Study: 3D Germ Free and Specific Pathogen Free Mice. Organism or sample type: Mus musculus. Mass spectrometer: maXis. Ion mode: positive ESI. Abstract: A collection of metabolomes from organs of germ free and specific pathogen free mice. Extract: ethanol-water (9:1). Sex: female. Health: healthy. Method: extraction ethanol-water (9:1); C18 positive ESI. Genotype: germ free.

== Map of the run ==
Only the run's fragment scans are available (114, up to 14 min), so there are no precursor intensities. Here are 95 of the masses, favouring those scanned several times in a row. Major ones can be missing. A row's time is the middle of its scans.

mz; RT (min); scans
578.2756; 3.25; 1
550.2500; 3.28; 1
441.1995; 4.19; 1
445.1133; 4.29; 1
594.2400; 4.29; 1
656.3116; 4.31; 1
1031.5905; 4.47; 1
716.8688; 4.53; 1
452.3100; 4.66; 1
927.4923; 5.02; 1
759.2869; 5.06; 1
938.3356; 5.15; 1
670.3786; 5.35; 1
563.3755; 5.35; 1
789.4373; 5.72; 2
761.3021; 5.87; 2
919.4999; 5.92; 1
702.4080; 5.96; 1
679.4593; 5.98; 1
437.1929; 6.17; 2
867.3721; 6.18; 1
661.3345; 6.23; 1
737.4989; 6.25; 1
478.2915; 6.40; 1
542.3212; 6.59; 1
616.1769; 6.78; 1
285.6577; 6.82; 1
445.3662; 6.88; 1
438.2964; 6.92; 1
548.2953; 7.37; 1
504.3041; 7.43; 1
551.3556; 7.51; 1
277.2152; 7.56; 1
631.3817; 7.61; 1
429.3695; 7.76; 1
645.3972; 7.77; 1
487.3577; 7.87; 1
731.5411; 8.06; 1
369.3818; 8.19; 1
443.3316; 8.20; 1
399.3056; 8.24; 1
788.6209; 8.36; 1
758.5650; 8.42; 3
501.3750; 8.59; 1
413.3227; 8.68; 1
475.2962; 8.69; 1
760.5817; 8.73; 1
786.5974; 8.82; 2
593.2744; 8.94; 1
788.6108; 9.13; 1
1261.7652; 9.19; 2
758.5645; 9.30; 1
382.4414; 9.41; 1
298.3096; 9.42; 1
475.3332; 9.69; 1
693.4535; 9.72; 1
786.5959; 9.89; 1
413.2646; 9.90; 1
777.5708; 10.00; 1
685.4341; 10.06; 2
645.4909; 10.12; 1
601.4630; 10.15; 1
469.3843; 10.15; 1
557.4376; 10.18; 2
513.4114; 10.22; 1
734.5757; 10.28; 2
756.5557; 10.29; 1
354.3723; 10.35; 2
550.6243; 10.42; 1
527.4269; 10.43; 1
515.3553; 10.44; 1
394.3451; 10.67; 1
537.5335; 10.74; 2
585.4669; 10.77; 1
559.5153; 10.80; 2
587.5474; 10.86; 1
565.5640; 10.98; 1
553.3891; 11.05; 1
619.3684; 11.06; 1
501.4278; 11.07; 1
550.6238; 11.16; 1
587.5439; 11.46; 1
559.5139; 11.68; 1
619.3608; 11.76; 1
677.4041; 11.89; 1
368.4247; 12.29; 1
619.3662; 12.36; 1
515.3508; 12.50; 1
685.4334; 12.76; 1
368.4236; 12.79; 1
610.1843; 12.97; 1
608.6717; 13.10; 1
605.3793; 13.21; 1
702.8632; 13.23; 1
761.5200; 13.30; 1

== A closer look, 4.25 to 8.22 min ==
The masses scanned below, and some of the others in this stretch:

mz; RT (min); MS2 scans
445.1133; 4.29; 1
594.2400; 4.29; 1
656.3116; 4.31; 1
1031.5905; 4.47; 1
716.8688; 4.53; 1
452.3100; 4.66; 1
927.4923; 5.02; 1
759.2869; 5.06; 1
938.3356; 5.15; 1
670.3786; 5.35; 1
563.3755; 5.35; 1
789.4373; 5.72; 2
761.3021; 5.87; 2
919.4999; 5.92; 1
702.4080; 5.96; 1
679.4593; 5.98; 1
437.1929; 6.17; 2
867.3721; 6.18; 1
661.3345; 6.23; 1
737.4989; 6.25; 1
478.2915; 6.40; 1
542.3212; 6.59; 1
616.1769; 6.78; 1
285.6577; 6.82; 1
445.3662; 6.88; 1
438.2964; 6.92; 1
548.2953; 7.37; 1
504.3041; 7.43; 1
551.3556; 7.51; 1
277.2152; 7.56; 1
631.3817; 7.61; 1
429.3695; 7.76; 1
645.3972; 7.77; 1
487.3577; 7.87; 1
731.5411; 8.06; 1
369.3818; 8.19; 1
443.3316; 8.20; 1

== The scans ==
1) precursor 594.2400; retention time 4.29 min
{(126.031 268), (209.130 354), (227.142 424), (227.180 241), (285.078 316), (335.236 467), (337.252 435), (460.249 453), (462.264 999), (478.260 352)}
Best ion formula, uncertain: C26H44NO10S2+.
Ranked candidates for C26H43NO10S2 [M+H]+: Taurocholenate sulfate, CC(C=CC(=O)NCCS(=O)(=O)O)C1CCC2C3C(O)CC4CC(OS(=O)(=O)O)CCC4(C)C3CC(O)C12C, p=0.20; CC(CCC(=O)NCCS(=O)(=O)O)C1CCC2C3C(O)C=C4CC(OS(=O)(=O)O)CCC4(C)C3CC(O)C12C, p=0.05; other, p=0.75

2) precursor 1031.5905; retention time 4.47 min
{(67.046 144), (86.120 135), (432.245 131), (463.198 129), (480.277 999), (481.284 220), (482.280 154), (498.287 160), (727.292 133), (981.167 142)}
Best ion formula, uncertain: C52H91N2O14S2+.

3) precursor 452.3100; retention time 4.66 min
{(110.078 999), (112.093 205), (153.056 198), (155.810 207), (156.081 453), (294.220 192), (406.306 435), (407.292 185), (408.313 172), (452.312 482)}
Precursor loses CH2O2 to 406.306. Fragments with one fitting formula: 156.081 C11H10N+.

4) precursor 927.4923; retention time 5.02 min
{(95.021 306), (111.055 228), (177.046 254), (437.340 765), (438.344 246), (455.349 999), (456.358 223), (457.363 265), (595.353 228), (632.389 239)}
The ion is C47H75O18+. A better scan would help confirm this.

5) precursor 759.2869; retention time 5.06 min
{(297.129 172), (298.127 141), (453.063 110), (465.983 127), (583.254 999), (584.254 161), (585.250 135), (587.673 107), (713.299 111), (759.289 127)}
Precursor loses C6H8O6 to 583.254. Candidate ion formulas, none certain: C42H44N2NaO10+, score 0.28.

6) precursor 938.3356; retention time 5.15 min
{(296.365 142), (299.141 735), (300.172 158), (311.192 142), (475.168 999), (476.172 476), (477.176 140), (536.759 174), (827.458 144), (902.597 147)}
Best ion formula, uncertain: C45H53N4O18+. What was isolated is the M+1 isotope of that ion.

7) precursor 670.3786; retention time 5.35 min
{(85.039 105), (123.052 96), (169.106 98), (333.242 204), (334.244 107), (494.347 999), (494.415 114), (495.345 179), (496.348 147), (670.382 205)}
Precursor loses C6H8O6 to 494.347. Fragments with one fitting formula: 85.039 C3H5N2O+.

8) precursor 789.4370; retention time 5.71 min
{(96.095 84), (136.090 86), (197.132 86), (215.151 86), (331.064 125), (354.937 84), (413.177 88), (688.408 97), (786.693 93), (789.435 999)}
The ion is C41H66NaO13+. A better scan would help confirm this.

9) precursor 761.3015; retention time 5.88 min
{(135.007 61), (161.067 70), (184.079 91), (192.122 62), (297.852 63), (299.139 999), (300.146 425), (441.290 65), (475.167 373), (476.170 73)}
Best ion formula, uncertain: C39H45N4O12+.
Ranked candidates for C39H44N4O12 [M+H]+: Bilirubin glucuronide, C=CC1=C(C)C(=Cc2[nH]c(Cc3[nH]c(C=C4NC(=O)C(C)=C4C=C)c(C)c3CCC(=O)O)c(CCC(=O)OC3OC(C(=O)O)C(O)C(O)C3O)c2C)NC1=O, p=0.20; mono(glucosyluronic acid)bilirubin, C=CC1=C(C)C(=Cc2[nH]c(Cc3[nH]c(C=C4NC(=O)C(C)=C4C=C)c(C)c3CCC(=O)OC3OC(C(=O)O)C(O)C(O)C3O)c(CCC(=O)O)c2C)NC1=O, p=0.10; C=CC1=C(C)C(=Cc2[nH]c(Cc3[nH]c(C=C4NC(=O)C(C)=C4C=C)c(C)c3CCC(=O)O)c(CCC(=O)OC3C(O)OC(C(=O)O)C(O)C3O)c2C)NC1=O, p=0.05; C=CC1=C(C)C(=Cc2[nH]c(Cc3[nH]c(C=C4NC(=O)C(C)=C4C=C)c(C)c3CCC(=O)OC3C(O)C(O)OC(C(=O)O)C3O)c(CCC(=O)O)c2C)NC1=O, p=0.03; C=CC1=C(C)C(=CC2=NC(Cc3[nH]c(C=C4NC(=O)C(C)=C4C=C)c(C)c3CCC(=O)OC3OC(C(=O)O)C(O)C(O)C3O)C(CCC(=O)O)=C2C)NC1=O, p=0.03; other, p=0.59

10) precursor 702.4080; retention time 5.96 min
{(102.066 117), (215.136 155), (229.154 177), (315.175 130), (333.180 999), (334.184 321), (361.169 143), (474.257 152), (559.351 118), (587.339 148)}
Fragments with one fitting formula: 102.066 C3H8N3O+.

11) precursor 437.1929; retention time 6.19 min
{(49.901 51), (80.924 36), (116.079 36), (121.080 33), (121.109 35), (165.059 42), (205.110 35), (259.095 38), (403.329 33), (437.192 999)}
Best ion formula, uncertain: C24H30NaO6+. A better scan would help confirm this.

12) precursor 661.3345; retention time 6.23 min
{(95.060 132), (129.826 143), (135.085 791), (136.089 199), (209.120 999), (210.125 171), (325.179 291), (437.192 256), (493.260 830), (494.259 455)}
Best ion formula, uncertain: C39H49O9+. A better scan would help confirm this.

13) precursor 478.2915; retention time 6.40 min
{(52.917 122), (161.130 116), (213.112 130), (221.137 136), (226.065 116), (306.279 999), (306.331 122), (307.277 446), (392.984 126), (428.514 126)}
Best ion formula, uncertain: C23H45NO7P+.

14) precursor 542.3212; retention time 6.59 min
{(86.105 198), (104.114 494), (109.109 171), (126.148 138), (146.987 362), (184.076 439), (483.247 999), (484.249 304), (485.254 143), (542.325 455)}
Precursor loses C3H9N to 483.247. A weak lead: LPC 18:2, C26H50NO7P, [M+Na]+.

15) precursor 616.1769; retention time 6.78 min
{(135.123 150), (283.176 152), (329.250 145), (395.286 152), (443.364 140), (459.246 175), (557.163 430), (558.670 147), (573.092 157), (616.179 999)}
Not annotated.

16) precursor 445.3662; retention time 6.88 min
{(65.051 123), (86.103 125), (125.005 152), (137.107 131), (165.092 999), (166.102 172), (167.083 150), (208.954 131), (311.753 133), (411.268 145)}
Best ion formula, uncertain: C29H49O3+. A better scan would help confirm this. Much of the strong signal is not assigned to this ion.

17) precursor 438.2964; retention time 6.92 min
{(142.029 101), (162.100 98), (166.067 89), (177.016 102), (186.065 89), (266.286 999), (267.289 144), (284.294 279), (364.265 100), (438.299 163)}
A weak lead: LPE O-16:1, C21H44NO6P, [M+H]+.

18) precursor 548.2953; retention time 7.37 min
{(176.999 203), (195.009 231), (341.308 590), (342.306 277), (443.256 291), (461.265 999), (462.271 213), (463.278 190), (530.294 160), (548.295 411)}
A weak lead: LPS 18:0, C24H48NO9P, [M+Na]+.

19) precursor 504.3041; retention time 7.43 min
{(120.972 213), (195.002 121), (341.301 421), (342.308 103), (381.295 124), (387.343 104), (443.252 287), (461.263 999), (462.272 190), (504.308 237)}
A weak lead: LPE 18:0, C23H48NO7P, [M+Na]+.

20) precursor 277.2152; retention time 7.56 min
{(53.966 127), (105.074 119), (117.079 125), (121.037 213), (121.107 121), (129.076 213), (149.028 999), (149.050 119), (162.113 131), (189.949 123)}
Not annotated.

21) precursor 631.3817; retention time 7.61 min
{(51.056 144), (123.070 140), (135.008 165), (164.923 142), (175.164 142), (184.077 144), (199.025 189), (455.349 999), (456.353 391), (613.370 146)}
Precursor loses H2O to 613.370, C6H8O6 to 455.349. Best ion formula, uncertain: C34H56NaO9+.

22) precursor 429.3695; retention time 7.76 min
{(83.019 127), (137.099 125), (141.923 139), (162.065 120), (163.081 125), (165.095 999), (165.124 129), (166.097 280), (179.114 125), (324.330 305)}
Best ion formula, uncertain: C29H49O2+. A better scan would help confirm this. Much of the strong signal is not assigned to this ion.

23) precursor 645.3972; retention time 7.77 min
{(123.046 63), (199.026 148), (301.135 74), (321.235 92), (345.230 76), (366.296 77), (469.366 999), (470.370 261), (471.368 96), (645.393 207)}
Precursor loses C6H8O6 to 469.366. Best ion formula, uncertain: C35H58NaO9+. A better scan would help confirm this.

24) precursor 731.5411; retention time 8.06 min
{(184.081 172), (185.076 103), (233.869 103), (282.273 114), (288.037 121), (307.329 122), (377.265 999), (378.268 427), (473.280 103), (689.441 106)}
The ion is C42H76NaO8+. A better scan would help confirm this. Much of the strong signal is not assigned to this ion.

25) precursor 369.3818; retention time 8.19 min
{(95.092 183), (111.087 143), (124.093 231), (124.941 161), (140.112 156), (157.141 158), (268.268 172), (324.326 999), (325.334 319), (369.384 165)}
Precursor loses C2H7N to 324.326. Best ion formula, uncertain: C23H49N2O+. A better scan would help confirm this. Much of the strong signal is not assigned to this ion.

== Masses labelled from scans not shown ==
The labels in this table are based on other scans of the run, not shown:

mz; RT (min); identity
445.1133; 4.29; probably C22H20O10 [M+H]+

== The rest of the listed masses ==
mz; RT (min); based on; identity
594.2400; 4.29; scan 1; tentatively C26H44NO10S2+
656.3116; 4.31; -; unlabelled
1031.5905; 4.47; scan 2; tentatively C52H91N2O14S2+
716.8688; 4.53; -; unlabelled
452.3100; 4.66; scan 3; unlabelled
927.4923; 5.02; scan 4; probably C47H75O18+
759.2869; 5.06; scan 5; unlabelled
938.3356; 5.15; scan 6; perhaps an isotope peak of C45H53N4O18+
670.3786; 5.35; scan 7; unlabelled
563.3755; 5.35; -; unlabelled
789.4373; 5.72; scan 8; probably C41H66NaO13+
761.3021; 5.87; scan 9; tentatively C39H45N4O12+
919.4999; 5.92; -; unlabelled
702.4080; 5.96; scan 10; unlabelled
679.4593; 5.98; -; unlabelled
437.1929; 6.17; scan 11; tentatively C24H30NaO6+
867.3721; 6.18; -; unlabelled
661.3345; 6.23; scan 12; tentatively C39H49O9+
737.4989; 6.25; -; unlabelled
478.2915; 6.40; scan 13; tentatively C23H45NO7P+
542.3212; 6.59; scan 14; tentatively LPC 18:2, C26H50NO7P [M+Na]+
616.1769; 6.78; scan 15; unlabelled
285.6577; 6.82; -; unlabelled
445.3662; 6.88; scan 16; tentatively C29H49O3+ (the spectrum may be mixed)
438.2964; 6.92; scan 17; tentatively LPE O-16:1, C21H44NO6P [M+H]+
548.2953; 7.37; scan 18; tentatively LPS 18:0, C24H48NO9P [M+Na]+
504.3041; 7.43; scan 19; tentatively LPE 18:0, C23H48NO7P [M+Na]+
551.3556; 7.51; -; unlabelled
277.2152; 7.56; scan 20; unlabelled
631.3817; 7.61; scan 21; tentatively C34H56NaO9+
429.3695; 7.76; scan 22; tentatively C29H49O2+ (the spectrum may be mixed)
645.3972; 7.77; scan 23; tentatively C35H58NaO9+
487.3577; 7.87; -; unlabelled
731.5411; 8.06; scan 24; probably C42H76NaO8+ (the spectrum may be mixed)
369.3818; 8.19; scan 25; tentatively C23H49N2O+ (the spectrum may be mixed)
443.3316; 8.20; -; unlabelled